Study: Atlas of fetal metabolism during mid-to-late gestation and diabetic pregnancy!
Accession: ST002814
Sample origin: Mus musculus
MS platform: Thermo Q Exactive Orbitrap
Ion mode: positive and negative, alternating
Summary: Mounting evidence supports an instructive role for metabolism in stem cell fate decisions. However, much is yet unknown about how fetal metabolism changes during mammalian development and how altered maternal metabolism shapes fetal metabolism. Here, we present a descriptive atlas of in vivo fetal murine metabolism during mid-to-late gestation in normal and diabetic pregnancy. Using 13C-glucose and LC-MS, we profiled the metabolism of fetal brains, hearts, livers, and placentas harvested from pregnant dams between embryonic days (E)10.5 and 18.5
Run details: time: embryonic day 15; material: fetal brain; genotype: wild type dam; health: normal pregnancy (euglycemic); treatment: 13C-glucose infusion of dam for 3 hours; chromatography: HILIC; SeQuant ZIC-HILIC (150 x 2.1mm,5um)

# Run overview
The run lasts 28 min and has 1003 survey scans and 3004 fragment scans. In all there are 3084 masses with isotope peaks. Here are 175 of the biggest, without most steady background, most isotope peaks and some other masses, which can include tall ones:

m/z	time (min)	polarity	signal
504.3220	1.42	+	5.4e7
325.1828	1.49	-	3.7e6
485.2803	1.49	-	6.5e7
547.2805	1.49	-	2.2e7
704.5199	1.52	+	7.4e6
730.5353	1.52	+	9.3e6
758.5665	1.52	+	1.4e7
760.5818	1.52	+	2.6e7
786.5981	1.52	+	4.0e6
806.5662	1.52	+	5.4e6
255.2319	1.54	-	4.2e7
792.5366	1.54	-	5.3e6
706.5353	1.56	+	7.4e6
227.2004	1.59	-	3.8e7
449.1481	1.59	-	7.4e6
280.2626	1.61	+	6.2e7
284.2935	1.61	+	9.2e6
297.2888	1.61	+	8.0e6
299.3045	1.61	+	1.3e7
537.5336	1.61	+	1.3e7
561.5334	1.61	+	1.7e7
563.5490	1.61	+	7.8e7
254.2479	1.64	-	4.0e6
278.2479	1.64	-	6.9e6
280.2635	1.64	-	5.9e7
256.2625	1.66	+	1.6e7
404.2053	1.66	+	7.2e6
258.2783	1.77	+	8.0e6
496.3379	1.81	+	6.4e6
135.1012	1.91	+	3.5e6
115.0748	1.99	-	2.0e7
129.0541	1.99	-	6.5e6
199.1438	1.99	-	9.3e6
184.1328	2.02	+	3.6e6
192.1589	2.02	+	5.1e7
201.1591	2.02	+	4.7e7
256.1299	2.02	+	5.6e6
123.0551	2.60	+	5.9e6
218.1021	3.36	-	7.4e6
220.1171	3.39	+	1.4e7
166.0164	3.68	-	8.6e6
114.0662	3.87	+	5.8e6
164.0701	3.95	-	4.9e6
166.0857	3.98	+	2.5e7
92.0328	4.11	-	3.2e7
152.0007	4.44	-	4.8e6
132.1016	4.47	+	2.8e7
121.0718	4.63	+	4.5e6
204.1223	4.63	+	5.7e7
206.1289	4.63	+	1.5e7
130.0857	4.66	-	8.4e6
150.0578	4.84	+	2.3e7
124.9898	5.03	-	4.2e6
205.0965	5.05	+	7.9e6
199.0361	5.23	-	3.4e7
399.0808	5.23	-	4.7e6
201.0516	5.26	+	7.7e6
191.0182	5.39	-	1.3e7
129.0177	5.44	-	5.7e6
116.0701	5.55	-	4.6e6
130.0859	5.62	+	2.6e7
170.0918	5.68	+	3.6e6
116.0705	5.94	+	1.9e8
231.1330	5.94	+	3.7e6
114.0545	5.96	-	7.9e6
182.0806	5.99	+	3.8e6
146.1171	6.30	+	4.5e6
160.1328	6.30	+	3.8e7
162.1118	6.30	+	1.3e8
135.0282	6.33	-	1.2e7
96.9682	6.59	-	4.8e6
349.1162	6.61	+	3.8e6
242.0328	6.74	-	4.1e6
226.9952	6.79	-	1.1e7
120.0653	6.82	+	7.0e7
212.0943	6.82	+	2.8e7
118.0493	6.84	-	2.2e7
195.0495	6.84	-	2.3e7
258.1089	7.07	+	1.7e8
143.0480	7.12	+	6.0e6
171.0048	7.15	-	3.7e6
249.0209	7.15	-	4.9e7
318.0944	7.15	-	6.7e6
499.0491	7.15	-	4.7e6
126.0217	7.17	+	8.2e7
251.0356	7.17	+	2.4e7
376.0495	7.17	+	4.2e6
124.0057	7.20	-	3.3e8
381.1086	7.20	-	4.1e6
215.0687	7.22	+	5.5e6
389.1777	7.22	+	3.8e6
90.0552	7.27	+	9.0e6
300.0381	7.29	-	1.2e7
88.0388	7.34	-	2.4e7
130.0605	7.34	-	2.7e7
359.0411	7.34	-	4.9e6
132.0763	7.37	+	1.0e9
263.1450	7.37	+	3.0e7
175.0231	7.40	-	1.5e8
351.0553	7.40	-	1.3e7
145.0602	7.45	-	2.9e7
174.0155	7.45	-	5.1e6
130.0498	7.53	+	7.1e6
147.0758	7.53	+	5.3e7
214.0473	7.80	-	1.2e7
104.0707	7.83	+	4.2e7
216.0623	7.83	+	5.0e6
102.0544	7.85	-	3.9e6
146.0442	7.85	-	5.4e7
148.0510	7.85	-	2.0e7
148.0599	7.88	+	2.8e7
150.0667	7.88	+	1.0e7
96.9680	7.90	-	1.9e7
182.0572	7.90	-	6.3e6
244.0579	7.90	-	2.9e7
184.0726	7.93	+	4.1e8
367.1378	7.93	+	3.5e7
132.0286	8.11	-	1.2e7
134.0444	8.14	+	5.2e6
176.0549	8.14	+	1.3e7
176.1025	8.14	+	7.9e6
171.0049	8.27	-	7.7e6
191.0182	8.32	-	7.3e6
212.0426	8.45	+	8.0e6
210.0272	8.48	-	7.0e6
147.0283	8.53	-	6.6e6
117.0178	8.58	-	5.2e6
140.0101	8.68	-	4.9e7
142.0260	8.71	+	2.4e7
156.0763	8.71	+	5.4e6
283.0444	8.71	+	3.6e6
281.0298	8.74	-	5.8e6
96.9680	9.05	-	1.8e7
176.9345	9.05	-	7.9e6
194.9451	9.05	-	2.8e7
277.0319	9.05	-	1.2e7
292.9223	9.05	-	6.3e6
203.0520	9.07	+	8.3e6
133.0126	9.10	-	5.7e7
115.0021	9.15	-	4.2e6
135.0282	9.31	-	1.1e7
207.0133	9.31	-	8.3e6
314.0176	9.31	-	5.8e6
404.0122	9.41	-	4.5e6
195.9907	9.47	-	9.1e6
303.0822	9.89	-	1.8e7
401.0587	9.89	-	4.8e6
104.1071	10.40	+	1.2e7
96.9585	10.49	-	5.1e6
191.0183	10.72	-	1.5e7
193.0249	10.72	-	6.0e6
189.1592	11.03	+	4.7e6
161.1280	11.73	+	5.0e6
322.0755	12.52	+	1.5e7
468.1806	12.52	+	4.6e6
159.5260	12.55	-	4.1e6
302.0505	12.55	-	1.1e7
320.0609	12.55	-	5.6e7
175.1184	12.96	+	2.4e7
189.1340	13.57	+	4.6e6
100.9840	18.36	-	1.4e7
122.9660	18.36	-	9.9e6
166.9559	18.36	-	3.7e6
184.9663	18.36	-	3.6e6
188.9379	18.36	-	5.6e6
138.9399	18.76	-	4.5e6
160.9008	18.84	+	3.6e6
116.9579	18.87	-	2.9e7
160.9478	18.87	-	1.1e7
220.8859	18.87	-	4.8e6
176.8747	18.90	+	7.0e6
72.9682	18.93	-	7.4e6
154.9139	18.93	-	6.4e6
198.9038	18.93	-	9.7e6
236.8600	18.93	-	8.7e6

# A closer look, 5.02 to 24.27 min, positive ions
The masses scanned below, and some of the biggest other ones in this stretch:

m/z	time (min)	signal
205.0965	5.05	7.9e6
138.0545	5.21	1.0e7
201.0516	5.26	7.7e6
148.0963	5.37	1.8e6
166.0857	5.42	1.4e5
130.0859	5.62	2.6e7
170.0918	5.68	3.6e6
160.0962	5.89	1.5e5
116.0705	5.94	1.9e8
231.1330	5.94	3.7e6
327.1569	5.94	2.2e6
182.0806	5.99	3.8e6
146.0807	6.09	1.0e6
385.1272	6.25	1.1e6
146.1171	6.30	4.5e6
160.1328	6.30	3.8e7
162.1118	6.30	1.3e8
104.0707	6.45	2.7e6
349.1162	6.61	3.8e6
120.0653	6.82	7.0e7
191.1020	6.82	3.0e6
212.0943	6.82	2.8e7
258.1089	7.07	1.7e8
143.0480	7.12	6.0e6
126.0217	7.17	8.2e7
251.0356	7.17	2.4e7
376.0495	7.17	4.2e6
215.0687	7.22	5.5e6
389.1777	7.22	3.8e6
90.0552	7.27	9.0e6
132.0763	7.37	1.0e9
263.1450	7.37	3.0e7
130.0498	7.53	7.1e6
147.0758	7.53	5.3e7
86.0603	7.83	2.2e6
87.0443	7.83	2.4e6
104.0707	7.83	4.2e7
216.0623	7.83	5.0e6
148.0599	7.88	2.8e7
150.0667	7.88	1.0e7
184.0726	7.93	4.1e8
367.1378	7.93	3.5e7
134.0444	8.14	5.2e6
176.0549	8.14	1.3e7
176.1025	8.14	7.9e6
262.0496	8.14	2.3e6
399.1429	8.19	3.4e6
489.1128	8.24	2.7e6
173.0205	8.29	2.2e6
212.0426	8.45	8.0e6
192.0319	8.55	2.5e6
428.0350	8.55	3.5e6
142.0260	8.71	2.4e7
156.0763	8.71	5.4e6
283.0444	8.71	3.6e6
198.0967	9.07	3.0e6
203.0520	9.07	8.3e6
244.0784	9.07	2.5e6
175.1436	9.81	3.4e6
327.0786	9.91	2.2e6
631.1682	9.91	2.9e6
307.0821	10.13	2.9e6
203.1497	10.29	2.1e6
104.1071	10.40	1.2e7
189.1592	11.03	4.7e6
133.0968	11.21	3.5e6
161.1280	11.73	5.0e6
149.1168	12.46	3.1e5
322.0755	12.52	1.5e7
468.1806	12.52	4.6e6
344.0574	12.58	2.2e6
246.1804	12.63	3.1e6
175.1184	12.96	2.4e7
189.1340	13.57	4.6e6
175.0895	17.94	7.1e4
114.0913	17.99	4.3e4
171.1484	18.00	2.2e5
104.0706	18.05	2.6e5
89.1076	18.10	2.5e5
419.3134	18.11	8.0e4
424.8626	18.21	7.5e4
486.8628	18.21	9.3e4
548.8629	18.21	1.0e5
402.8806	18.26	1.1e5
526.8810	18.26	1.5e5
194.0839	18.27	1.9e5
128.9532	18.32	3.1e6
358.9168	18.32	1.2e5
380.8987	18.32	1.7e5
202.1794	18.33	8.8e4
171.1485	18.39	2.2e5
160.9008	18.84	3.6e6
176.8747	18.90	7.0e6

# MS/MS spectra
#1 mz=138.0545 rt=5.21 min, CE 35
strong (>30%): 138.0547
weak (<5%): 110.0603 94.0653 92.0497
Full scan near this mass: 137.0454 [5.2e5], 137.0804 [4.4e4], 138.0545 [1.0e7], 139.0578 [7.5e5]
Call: Composition C7H8NO2+; not identified further. Likely class: Pyridines and derivatives.
Peak assignments:
  92.0497 = C6H6N+ (CH2O2 lost)
  94.0653 = C6H8N+ (CO2 lost)
  110.0603 = C6H8NO+ (CO lost)
  138.0547 = precursor

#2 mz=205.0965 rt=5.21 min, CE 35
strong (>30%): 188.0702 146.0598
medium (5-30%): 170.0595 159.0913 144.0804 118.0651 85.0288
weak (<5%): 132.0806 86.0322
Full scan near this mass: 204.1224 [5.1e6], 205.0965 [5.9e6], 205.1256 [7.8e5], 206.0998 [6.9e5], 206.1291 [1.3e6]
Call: [M+H]+, C11H12N2O2, c1ccc2c(CC(N)C(=O)O)c[nH]c2c1, Tryptophan [level 2] The isomer O=C(O)CNCc1c[nH]c2ccccc12 fits about as well. Compound class: Organoheterocyclic compounds > Indoles and derivatives.
Peak assignments:
  118.0651 = C8H8N+ (C3H5NO2 lost)
  132.0806 = C9H10N+ (C2H3NO2 lost)
  144.0804 = C10H10N+ (CH3NO2 lost)
  146.0598 = C9H8NO+ (C2H5NO lost)
  159.0913 = C10H11N2+ (CH2O2 lost)
  170.0595 = C11H8NO+ (H2O + NH3 lost)
  188.0702 = C11H10NO2+ (NH3 lost)

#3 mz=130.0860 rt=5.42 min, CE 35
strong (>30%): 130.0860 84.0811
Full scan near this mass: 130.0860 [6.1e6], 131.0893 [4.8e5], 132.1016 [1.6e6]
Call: Ion C6H12NO2+, likely [M+H]+ of C6H11NO2; structure open. Likely class: Carboxylic acids and derivatives.
Peak assignments:
  84.0811 = C5H10N+ (CH2O2 lost)
  130.0860 = precursor

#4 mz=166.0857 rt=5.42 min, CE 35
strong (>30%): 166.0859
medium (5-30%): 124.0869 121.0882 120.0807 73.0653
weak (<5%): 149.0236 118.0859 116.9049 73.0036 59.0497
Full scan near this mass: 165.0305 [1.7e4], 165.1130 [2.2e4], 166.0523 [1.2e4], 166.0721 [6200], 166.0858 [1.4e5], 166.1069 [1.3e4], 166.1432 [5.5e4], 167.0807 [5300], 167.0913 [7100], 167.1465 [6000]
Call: Ion C9H12NO2+, likely [M+H]+ of C9H11NO2; structure open.
Chance of each structure for C9H11NO2 [M+H]+:
  2-(4-aminophenyl)propanoic acid, CC(C(=O)O)c1ccc(N)cc1: 0.36
  Phenylalanine, NC(Cc1ccccc1)C(=O)O: 0.22
  2-(6,7-dihydro-5H-pyrrolizin-3-yl)acetic acid, O=C(O)Cc1ccc2n1CCC2: 0.04
  none of these: 0.38
Peak assignments:
  59.0497 = C3H7O+ (C6H5NO lost)
  73.0653 = C4H9O+ (C5H3NO lost)
  120.0807 = C8H10N+ (CH2O2 lost)
  121.0882 = C8H11N+•
  166.0859 = precursor

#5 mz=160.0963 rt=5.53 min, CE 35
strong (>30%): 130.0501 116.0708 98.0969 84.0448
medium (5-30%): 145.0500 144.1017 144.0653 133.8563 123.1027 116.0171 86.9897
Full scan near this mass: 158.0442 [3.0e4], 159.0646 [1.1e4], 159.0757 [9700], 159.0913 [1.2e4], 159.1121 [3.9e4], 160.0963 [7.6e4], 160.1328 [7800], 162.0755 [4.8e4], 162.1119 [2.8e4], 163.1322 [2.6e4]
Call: Ion C7H14NO3+, likely [M+H]+ of C7H13NO3; structure open.
Chance of each structure for C7H13NO3 [M+H]+:
  3-hydroxy-2-(prop-2-enylamino)butanoic acid, C=CCNC(C(=O)O)C(C)O: 0.07
  1-(1-hydroxyethyl)pyrrolidine-2-carboxylic acid, CC(O)N1CCCC1C(=O)O: 0.04
  none of these: 0.89
Peak assignments:
  84.0448 = C4H6NO+ (C3H8O2 lost)
  98.0969 = C6H12N+ (CH2O3 lost)
  116.0708 = C5H10NO2+ (C2H4O lost)
  130.0501 = C5H8NO3+ (C2H6 lost)
  144.0653 = C6H10NO3+ (CH4 lost)

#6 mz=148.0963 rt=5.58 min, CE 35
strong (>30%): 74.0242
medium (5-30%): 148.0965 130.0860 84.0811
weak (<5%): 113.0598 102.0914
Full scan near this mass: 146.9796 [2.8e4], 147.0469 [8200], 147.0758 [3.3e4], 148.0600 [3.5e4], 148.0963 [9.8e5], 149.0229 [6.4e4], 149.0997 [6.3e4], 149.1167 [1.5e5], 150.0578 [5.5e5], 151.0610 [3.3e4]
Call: Hydroxyisoleucine, C6H13NO3, [M+H]+, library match (level 2). SMILES CC(O)C(C)C(N)C(=O)O. Class: Organic acids and derivatives > Carboxylic acids and derivatives.
Peak assignments:
  74.0242 = C2H4NO2+ (C4H10O lost)
  84.0811 = C5H10N+ (CH2O2 + H2O lost)
  102.0914 = C5H12NO+ (CH2O2 lost)
  113.0598 = C6H9O2+ (H2O + NH3 lost)
  130.0860 = C6H12NO2+ (H2O lost)
  148.0965 = precursor

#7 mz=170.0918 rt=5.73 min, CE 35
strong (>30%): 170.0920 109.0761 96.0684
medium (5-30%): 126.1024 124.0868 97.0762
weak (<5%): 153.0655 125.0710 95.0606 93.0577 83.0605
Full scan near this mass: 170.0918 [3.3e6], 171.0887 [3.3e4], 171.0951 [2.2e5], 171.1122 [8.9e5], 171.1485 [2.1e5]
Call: [M+H]+, C7H11N3O2, Cn1cncc1CC(N)C(=O)O, 3-methylhistidine [level 2] Alternative with the same formula: 1-Methyl-L-histidine (Cn1cnc(CC(N)C(=O)O)c1). (Carboxylic acids and derivatives).
Peak assignments:
  83.0605 = C4H7N2+ (C3H5NO2 lost)
  95.0606 = C5H7N2+ (C2H5NO2 lost)
  97.0762 = C5H9N2+ (C2H3NO2 lost)
  109.0761 = C6H9N2+ (CH3NO2 lost)
  124.0868 = C6H10N3+ (CH2O2 lost)
  125.0710 = C6H9N2O+ (CH3NO lost)
  126.1024 = C6H12N3+ (CO2 lost)
  153.0655 = C7H9N2O2+ (NH3 lost)
  170.0920 = precursor

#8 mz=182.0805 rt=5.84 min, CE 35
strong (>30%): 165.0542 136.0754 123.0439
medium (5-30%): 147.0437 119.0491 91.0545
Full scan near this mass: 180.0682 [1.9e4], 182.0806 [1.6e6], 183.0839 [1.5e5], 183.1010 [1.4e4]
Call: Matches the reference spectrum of Tyrosine. Formula C9H11NO3, ion [M+H]+, structure NC(Cc1ccc(O)cc1)C(=O)O. Belongs to Organic acids and derivatives > Carboxylic acids and derivatives.
Peak assignments:
  91.0545 = C7H7+ (C2H5NO3 lost)
  119.0491 = C8H7O+ (CH5NO2 lost)
  123.0439 = C7H7O2+ (C2H5NO lost)
  136.0754 = C8H10NO+ (CH2O2 lost)
  147.0437 = C9H7O2+ (H2O + NH3 lost)
  165.0542 = C9H9O3+ (NH3 lost)

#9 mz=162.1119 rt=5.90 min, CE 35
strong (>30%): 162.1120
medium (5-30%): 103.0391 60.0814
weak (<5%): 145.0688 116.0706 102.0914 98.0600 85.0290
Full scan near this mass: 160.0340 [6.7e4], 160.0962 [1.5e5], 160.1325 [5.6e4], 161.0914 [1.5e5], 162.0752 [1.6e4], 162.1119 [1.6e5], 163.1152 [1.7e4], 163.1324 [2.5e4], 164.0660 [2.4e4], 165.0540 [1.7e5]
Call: Composition C7H16NO3+; not identified further.
Peak assignments:
  60.0814 = C3H10N+ (C4H6O3 lost)
  85.0290 = C4H5O2+
  98.0600 = C5H8NO+
  102.0914 = C5H12NO+ (C2H4O2 lost)
  103.0391 = C4H7O3+ (C3H9N lost)
  116.0706 = C5H10NO2+ (C2H6O lost)
  162.1120 = precursor

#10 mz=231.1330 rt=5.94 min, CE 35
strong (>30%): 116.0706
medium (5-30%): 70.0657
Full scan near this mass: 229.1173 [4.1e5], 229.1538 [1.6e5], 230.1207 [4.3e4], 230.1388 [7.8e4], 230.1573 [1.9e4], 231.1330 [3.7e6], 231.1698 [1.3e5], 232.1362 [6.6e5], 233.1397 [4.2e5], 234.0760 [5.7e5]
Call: Composition C10H19N2O4+; not identified further. Likely class: Carboxylic acids and derivatives.
Peak assignments:
  70.0657 = C4H8N+ (C6H11NO4 lost)
  116.0706 = C5H10NO2+ (C5H9NO2 lost)

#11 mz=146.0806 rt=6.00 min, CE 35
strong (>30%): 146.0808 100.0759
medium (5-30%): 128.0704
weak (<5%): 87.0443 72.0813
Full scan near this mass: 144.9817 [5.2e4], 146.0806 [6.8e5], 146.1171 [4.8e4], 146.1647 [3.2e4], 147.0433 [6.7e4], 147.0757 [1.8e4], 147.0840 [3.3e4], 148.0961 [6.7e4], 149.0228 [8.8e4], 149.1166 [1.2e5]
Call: Ion C6H12NO3+, likely [M+H]+ of C6H11NO3; structure open. Likely class: Carboxylic acids and derivatives.
Chance of each structure for C6H11NO3 [M+H]+:
  CN1CC(O)CC1C(=O)O: 0.30
  O=C(O)C1CCC(O)CN1: 0.09
  none of these: 0.61
Peak assignments:
  87.0443 = C4H7O2+ (C2H5NO lost)
  100.0759 = C5H10NO+ (CH2O2 lost)
  128.0704 = C6H10NO2+ (H2O lost)
  146.0808 = precursor

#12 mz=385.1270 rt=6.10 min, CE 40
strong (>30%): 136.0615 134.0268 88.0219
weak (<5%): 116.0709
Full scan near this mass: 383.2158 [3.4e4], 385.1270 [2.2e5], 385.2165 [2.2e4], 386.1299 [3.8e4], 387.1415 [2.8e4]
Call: S-adenosylhomocysteine, Nc1ncnc2c1ncn2C1OC(CSCCC(N)C(=O)O)C(O)C1O; C14H20N6O5S, [M+H]+. No standard was run. Likely class: 5'-deoxyribonucleosides.
Chance of each structure for C14H20N6O5S [M+H]+:
  S-adenosylhomocysteine, Nc1ncnc2c1ncn2C1OC(CSCCC(N)C(=O)O)C(O)C1O: 0.91
  none of these: 0.09
Peak assignments:
  88.0219 = C3H6NS+
  134.0268 = C4H8NO2S+ (*SCCC(N)C(=O)O)
  136.0615 = C5H6N5+ protonated adenine

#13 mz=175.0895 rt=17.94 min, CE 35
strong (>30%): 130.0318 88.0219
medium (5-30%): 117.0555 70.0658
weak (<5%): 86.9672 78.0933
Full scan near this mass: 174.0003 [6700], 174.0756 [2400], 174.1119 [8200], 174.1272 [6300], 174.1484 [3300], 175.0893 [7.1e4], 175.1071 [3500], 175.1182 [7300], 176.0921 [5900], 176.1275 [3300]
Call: Ion formula probably C7H15N2OS+.
Chance of each structure for C7H14N2OS [M+H]+:
  N,N-dimethylmorpholine-4-carbothioamide, CN(C)C(=S)N1CCOCC1: 0.22
  none of these: 0.78
Peak assignments:
  70.0658 = C4H8N+ (C3H7NOS lost)
  88.0219 = C3H6NS+ (C4H9NO lost)
  130.0318 = C5H8NOS+ (C2H7N lost)

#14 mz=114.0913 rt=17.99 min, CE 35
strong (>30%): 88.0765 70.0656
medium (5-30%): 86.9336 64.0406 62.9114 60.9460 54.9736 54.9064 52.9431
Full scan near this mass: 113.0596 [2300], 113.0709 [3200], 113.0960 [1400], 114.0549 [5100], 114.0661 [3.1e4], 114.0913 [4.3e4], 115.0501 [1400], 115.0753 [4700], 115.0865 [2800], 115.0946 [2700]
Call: Ion C6H12NO+, likely [M+H]+ of C6H11NO; structure open. This scan alone may not settle the call.
Chance of each structure:
  2,4,5-trimethyl-2,5-dihydro-1,3-oxazole, CC1=NC(C)OC1C as [M+H]+: 0.07
  4-(2-Hydroxyethyl)morpholine, OCCN1CCOCC1 as [M+H-H2O]+: 0.03
  none of these: 0.90
Peak assignments:
  70.0656 = C4H8N+ (C2H4O lost)
  88.0765 = C4H10NO+ (C2H2 lost)

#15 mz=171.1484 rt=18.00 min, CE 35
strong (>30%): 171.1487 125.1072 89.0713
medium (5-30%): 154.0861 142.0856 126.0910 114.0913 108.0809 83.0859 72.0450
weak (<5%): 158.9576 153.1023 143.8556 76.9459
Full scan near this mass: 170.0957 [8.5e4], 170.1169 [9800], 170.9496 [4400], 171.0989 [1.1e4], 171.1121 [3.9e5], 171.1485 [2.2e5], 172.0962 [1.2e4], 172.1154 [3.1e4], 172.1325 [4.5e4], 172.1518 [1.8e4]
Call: Ion C9H19N2O+, likely [M+H]+ of C9H18N2O; structure open. The spectrum may be mixed.
Peak assignments:
  72.0450 = C3H6NO+ (C6H13N lost)
  83.0859 = C6H11+ (C3H8N2O lost)
  89.0713 = C3H9N2O+ (C6H10 lost)
  108.0809 = C7H10N+
  114.0913 = C6H12NO+ (C3H7N lost)
  125.1072 = C7H13N2+ (C2H6O lost)
  126.0910 = C7H12NO+ (C2H7N lost)
  171.1487 = precursor

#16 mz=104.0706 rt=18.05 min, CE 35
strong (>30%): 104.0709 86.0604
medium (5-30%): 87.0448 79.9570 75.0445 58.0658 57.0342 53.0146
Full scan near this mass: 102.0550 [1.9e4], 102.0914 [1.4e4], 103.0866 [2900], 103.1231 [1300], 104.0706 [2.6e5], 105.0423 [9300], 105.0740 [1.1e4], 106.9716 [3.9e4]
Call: Tentatively 3-aminoisobutanoic acid, CC(CN)C(=O)O (C4H9NO2, [M+H]+).
Chance of each structure for C4H9NO2 [M+H]+:
  3-aminoisobutanoic acid, CC(CN)C(=O)O: 0.61
  none of these: 0.39
Peak assignments:
  57.0342 = C3H5O+ (CH5NO lost)
  58.0658 = C3H8N+ (CH2O2 lost)
  75.0445 = C3H7O2+ (CH3N lost)
  86.0604 = C4H8NO+ (H2O lost)
  87.0448 = C4H7O2+ (NH3 lost)
  104.0709 = precursor

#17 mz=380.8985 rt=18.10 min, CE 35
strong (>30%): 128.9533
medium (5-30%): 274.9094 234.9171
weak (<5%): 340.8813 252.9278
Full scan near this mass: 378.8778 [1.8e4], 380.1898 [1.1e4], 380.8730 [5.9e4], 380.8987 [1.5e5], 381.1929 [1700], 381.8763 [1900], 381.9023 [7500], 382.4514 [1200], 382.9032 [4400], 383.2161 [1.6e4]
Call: Reads as inorganic or metal-containing ion.

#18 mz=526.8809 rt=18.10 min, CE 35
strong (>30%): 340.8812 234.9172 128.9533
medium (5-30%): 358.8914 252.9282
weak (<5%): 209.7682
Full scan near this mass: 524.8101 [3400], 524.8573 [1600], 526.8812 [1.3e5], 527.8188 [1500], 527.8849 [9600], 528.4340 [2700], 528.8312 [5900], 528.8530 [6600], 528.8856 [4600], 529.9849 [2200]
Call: Reads as inorganic or metal-containing ion.

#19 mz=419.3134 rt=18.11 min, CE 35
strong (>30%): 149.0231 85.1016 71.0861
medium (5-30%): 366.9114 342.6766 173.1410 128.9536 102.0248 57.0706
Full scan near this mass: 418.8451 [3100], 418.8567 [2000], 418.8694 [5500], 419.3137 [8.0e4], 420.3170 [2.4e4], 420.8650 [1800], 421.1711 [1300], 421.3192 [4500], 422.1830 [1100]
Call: Ion C26H43O4+, likely [M+H]+ of C26H42O4; structure open. Likely class: Benzene and substituted derivatives.
Peak assignments:
  57.0706 = C4H9+
  71.0861 = C5H11+
  85.1016 = C6H13+
  149.0231 = C8H5O3+

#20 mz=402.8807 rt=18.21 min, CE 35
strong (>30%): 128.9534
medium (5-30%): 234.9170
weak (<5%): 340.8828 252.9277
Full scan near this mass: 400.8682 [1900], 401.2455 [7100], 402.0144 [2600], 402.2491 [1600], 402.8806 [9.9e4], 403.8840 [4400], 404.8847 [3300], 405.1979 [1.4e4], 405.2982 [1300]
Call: Reads as inorganic or metal-containing ion.

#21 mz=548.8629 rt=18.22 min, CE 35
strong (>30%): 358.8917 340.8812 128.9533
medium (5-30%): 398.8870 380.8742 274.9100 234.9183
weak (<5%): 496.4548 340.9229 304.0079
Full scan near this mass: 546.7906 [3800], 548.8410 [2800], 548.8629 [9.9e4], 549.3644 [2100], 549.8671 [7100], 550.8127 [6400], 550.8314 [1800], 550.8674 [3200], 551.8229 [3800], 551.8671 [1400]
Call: Reads as inorganic or metal-containing ion.

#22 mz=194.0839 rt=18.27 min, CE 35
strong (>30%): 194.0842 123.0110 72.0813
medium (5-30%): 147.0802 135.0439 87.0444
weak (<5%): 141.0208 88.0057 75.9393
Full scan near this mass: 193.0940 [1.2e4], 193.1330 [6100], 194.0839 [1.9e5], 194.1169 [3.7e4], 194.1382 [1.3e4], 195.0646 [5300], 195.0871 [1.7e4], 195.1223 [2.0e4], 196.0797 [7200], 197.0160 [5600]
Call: Ion formula probably C7H16NO3S+.
Peak assignments:
  72.0813 = C4H10N+ (C3H6O3S lost)
  87.0444 = C4H7O2+ (C3H9NOS lost)
  123.0110 = C3H7O3S+ (C4H9N lost)
  194.0842 = precursor

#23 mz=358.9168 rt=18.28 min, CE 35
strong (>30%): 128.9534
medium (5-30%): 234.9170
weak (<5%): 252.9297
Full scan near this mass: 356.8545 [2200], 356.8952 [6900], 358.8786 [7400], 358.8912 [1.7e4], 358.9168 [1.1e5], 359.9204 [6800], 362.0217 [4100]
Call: Reads as inorganic or metal-containing ion.

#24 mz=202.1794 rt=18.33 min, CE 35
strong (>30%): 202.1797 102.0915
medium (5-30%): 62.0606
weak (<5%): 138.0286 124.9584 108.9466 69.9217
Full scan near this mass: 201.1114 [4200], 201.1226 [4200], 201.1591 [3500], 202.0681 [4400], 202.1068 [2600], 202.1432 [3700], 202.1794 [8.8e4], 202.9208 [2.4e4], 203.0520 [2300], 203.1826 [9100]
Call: [M+H]+ of C11H23NO2, probably 4-Hydroxy-1-(2-hydroxyethyl)-2,2,6,6-tetramethylpiperidine, CC1(C)CC(O)CC(C)(C)N1CCO.
Chance of each structure for C11H23NO2 [M+H]+:
  4-Hydroxy-1-(2-hydroxyethyl)-2,2,6,6-tetramethylpiperidine, CC1(C)CC(O)CC(C)(C)N1CCO: 0.71
  1-(methoxymethyl)-2,2,6,6-tetramethylpiperidin-4-ol, COCN1C(C)(C)CC(O)CC1(C)C: 0.03
  none of these: 0.26
Peak assignments:
  62.0606 = C2H8NO+ (C9H16O lost)
  102.0915 = C5H12NO+ (C6H12O lost)
  202.1797 = precursor

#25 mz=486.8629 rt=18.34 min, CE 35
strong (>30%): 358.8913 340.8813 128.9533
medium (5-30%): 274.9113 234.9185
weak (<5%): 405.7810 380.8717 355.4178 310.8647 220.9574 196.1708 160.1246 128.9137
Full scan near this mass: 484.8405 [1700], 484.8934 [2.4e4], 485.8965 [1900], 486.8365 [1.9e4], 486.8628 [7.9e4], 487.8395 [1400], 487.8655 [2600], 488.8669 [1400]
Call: Reads as inorganic or metal-containing ion.

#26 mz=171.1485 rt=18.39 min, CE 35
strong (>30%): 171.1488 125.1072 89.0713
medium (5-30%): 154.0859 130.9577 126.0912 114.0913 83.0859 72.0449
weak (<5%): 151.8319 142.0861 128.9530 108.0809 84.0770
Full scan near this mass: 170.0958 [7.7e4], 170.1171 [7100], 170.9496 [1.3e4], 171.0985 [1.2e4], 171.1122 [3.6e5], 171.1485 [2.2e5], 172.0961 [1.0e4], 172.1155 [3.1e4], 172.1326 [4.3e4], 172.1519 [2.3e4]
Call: Ion C9H19N2O+, likely [M+H]+ of C9H18N2O; structure open. The spectrum may be mixed.
Peak assignments:
  72.0449 = C3H6NO+ (C6H13N lost)
  83.0859 = C6H11+ (C3H8N2O lost)
  89.0713 = C3H9N2O+ (C6H10 lost)
  114.0913 = C6H12NO+ (C3H7N lost)
  125.1072 = C7H13N2+ (C2H6O lost)
  126.0912 = C7H12NO+ (C2H7N lost)
  171.1488 = precursor

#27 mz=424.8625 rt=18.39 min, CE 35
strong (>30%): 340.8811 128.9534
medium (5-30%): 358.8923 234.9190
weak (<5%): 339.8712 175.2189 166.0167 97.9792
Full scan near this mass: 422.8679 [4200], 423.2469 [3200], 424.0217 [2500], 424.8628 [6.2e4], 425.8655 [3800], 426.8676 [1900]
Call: Reads as inorganic or metal-containing ion.

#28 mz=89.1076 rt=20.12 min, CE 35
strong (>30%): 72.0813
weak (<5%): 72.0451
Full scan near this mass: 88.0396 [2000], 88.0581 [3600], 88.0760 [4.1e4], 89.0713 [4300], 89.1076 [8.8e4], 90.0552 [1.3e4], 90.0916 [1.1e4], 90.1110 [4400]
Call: Ion C4H13N2+, likely [M+H]+ of C4H12N2; structure open. Likely class: Organonitrogen compounds.
Chance of each structure for C4H12N2 [M+H]+:
  Putrescine, NCCCCN: 0.14
  none of these: 0.86
Peak assignments:
  72.0813 = C4H10N+ (NH3 lost)

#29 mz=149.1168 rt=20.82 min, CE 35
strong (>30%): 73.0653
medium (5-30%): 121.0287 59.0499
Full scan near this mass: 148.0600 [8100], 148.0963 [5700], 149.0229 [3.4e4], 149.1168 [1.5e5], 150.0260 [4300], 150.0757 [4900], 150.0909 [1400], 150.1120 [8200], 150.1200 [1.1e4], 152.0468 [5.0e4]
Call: Ion C7H17O3+, likely [M+H]+ of C7H16O3; structure open. Likely class: Organooxygen compounds.
Chance of each structure for C7H16O3 [M+H]+:
  1-(1-methoxypropan-2-yloxy)propan-2-ol, COCC(C)OCC(C)O: 0.21
  2-(2-methoxypropoxy)propan-1-ol, COC(C)COC(C)CO: 0.03
  none of these: 0.76
Peak assignments:
  59.0499 = C3H7O+ (C4H10O2 lost)
  73.0653 = C4H9O+ (C3H8O2 lost)

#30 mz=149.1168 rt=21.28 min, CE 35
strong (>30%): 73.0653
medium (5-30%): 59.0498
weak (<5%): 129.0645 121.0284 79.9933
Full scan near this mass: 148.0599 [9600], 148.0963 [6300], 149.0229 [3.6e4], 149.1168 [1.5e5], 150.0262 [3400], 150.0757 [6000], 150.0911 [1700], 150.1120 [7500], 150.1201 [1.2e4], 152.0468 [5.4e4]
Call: Ion C7H17O3+, likely [M+H]+ of C7H16O3; structure open. Likely class: Organooxygen compounds.
Chance of each structure for C7H16O3 [M+H]+:
  1-(1-methoxypropan-2-yloxy)propan-2-ol, COCC(C)OCC(C)O: 0.21
  2-(2-methoxypropoxy)propan-1-ol, COC(C)COC(C)CO: 0.03
  none of these: 0.76
Peak assignments:
  59.0498 = C3H7O+ (C4H10O2 lost)
  73.0653 = C4H9O+ (C3H8O2 lost)

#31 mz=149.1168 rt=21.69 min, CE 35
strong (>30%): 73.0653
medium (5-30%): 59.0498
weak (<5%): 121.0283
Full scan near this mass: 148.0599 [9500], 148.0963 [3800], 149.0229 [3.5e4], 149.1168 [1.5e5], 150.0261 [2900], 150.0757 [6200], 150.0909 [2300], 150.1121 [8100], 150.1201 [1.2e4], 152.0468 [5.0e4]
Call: Ion C7H17O3+, likely [M+H]+ of C7H16O3; structure open. Likely class: Organooxygen compounds.
Chance of each structure for C7H16O3 [M+H]+:
  1-(1-methoxypropan-2-yloxy)propan-2-ol, COCC(C)OCC(C)O: 0.21
  2-(2-methoxypropoxy)propan-1-ol, COC(C)COC(C)CO: 0.03
  none of these: 0.76
Peak assignments:
  59.0498 = C3H7O+ (C4H10O2 lost)
  73.0653 = C4H9O+ (C3H8O2 lost)

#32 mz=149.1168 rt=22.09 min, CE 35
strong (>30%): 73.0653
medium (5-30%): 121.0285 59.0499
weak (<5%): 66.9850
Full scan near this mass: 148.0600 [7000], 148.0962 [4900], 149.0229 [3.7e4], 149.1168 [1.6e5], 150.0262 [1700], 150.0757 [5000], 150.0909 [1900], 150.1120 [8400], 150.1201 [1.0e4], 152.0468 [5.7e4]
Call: Ion C7H17O3+, likely [M+H]+ of C7H16O3; structure open. Likely class: Organooxygen compounds.
Chance of each structure for C7H16O3 [M+H]+:
  1-(1-methoxypropan-2-yloxy)propan-2-ol, COCC(C)OCC(C)O: 0.21
  2-(2-methoxypropoxy)propan-1-ol, COC(C)COC(C)CO: 0.03
  none of these: 0.76
Peak assignments:
  59.0499 = C3H7O+ (C4H10O2 lost)
  73.0653 = C4H9O+ (C3H8O2 lost)

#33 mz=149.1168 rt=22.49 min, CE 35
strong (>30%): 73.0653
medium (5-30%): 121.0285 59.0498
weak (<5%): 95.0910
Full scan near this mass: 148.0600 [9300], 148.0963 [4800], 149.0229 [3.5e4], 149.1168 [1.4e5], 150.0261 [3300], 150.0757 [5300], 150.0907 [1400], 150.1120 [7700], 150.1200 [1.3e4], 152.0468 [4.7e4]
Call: Ion C7H17O3+, likely [M+H]+ of C7H16O3; structure open. Likely class: Organooxygen compounds.
Chance of each structure for C7H16O3 [M+H]+:
  1-(1-methoxypropan-2-yloxy)propan-2-ol, COCC(C)OCC(C)O: 0.21
  2-(2-methoxypropoxy)propan-1-ol, COC(C)COC(C)CO: 0.03
  none of these: 0.76
Peak assignments:
  59.0498 = C3H7O+ (C4H10O2 lost)
  73.0653 = C4H9O+ (C3H8O2 lost)

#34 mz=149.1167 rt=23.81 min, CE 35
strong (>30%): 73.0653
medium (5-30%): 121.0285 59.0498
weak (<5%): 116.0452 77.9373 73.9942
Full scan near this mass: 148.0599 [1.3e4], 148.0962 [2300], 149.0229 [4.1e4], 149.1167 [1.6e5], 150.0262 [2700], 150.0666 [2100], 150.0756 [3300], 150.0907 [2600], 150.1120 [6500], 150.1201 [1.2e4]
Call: Ion C7H17O3+, likely [M+H]+ of C7H16O3; structure open. Likely class: Organooxygen compounds.
Chance of each structure for C7H16O3 [M+H]+:
  1-(1-methoxypropan-2-yloxy)propan-2-ol, COCC(C)OCC(C)O: 0.21
  2-(2-methoxypropoxy)propan-1-ol, COC(C)COC(C)CO: 0.03
  none of these: 0.76
Peak assignments:
  59.0498 = C3H7O+ (C4H10O2 lost)
  73.0653 = C4H9O+ (C3H8O2 lost)

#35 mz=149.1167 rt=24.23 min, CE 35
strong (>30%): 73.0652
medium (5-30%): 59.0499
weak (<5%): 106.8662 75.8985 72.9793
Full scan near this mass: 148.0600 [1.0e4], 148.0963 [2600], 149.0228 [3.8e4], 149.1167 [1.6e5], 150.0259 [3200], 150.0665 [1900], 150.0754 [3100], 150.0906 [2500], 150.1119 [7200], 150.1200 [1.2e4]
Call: Composition C7H17O3+; not identified further. Likely class: Organooxygen compounds.
Peak assignments:
  59.0499 = C3H7O+ (C4H10O2 lost)
  73.0652 = C4H9O+ (C3H8O2 lost)

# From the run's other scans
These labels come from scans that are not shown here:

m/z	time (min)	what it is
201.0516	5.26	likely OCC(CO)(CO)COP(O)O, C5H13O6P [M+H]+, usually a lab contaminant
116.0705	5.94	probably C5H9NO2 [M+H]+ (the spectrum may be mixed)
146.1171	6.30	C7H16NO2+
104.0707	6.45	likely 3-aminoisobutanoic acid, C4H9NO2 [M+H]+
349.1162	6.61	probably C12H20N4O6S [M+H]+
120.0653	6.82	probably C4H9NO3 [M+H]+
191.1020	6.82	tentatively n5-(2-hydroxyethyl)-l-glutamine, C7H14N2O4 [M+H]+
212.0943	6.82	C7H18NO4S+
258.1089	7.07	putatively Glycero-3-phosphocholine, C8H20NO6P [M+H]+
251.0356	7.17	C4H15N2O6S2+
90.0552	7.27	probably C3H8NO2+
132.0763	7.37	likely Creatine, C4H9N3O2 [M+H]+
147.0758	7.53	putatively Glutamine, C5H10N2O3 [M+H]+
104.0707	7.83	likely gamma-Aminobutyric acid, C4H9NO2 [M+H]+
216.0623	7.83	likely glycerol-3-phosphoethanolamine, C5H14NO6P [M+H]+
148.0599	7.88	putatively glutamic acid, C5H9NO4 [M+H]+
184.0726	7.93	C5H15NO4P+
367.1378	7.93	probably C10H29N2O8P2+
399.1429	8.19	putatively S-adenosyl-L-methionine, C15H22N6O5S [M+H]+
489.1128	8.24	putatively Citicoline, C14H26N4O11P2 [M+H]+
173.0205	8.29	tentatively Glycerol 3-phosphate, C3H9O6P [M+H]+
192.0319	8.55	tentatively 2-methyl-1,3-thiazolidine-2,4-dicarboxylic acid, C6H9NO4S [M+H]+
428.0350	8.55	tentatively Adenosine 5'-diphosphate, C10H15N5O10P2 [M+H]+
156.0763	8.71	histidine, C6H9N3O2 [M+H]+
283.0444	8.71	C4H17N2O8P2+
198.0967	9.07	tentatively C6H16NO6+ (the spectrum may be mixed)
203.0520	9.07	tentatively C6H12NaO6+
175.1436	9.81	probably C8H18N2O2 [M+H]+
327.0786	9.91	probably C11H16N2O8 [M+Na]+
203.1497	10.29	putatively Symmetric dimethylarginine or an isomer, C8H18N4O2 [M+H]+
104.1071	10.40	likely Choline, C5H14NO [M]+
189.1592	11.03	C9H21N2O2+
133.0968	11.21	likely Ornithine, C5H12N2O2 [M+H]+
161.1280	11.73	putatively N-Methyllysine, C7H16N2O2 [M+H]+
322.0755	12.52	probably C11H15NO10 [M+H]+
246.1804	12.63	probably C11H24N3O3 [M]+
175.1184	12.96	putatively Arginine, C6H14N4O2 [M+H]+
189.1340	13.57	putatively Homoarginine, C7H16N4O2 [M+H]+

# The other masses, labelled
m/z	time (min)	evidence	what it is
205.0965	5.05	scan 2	putatively Tryptophan or an isomer, C11H12N2O2 [M+H]+
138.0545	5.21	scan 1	C7H8NO2+
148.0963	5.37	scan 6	putatively Hydroxyisoleucine, C6H13NO3 [M+H]+
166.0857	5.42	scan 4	probably C9H11NO2 [M+H]+
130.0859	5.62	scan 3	probably C6H11NO2 [M+H]+
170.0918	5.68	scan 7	putatively 3-methylhistidine or an isomer, C7H11N3O2 [M+H]+
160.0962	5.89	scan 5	probably C7H13NO3 [M+H]+
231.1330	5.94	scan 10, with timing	probably [2M+H]+ of the molecule that gives 116.0705 (C5H9NO2)
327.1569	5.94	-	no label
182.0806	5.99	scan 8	putatively Tyrosine, C9H11NO3 [M+H]+
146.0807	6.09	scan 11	probably C6H11NO3 [M+H]+
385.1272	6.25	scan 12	S-adenosylhomocysteine, C14H20N6O5S [M+H]+
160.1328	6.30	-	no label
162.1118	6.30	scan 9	C7H16NO3+
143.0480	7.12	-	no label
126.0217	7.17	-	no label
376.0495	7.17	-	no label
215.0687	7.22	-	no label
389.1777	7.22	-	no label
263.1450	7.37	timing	probably [2M+H]+ of the molecule that gives 132.0763 (likely Creatine)
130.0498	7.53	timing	probably [M+H-NH3]+ of the molecule that gives 147.0758 (putatively Glutamine)
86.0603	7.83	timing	probably [M+H-H2O]+ of the molecule that gives 104.0707 (likely gamma-Aminobutyric acid)
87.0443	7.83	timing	probably [M+H-NH3]+ of the molecule that gives 104.0707 (likely gamma-Aminobutyric acid)
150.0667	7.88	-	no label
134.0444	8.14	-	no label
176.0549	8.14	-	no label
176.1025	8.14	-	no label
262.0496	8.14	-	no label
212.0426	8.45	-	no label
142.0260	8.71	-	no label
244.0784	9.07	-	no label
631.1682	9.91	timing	probably [2M+Na]+ of the molecule that gives 327.0786 (C11H16N2O8)
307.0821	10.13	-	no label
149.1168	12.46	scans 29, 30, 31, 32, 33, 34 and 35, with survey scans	probably an isotope peak of 147.1123, and not the ion that its scan alone suggests
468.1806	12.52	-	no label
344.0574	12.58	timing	probably [M+Na]+ of the molecule that gives 322.0755 (C11H15NO10)
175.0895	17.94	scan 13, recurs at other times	tentatively C7H15N2OS+ (perhaps background, or a peak's tail)
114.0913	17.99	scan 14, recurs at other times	probably C6H11NO [M+H]+ (perhaps background, or a peak's tail)
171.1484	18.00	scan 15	probably C9H18N2O [M+H]+ (the spectrum may be mixed)
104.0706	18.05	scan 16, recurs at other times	tentatively 3-aminoisobutanoic acid, C4H9NO2 [M+H]+ (perhaps background, or a peak's tail)
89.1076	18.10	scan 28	probably C4H12N2 [M+H]+
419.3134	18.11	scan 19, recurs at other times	probably C26H42O4 [M+H]+ (perhaps background, or a peak's tail)
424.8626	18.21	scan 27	probably an inorganic or metal-containing ion
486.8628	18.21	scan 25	probably an inorganic or metal-containing ion
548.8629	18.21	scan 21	probably an inorganic or metal-containing ion
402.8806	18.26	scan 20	probably an inorganic or metal-containing ion
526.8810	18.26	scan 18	probably an inorganic or metal-containing ion
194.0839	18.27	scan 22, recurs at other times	tentatively C7H16NO3S+ (perhaps background, or a peak's tail)
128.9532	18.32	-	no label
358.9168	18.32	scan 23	probably an inorganic or metal-containing ion
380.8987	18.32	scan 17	probably an inorganic or metal-containing ion
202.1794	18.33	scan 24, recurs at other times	likely 4-Hydroxy-1-(2-hydroxyethyl)-2,2,6,6-tetramethylpiperidine, C11H23NO2 [M+H]+, usually a lab contaminant (perhaps background, or a peak's tail)
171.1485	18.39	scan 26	probably C9H18N2O [M+H]+ (the spectrum may be mixed)
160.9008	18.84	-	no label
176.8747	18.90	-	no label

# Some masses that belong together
- At 5.94 min, 2 masses probably come from one molecule, C5H9NO2: 116.0705 [M+H]+ and 231.1330 [2M+H]+.
- At 7.37 min, 2 masses probably come from one molecule, likely Creatine (C4H9N3O2): 132.0763 [M+H]+ and 263.1450 [2M+H]+.
- At 7.53 min, 2 masses probably come from one molecule, putatively Glutamine (C5H10N2O3): 147.0758 [M+H]+ and 130.0498 [M+H-NH3]+.
- At 7.83 min, 3 masses probably come from one molecule, likely gamma-Aminobutyric acid (C4H9NO2): 104.0707 [M+H]+, 86.0603 [M+H-H2O]+ and 87.0443 [M+H-NH3]+.
- At 9.91 min, 2 masses probably come from one molecule, C11H16N2O8: 327.0786 [M+Na]+ and 631.1682 [2M+Na]+.
- At 12.52 min, 2 masses probably come from one molecule, C11H15NO10: 322.0755 [M+H]+ and 344.0574 [M+Na]+.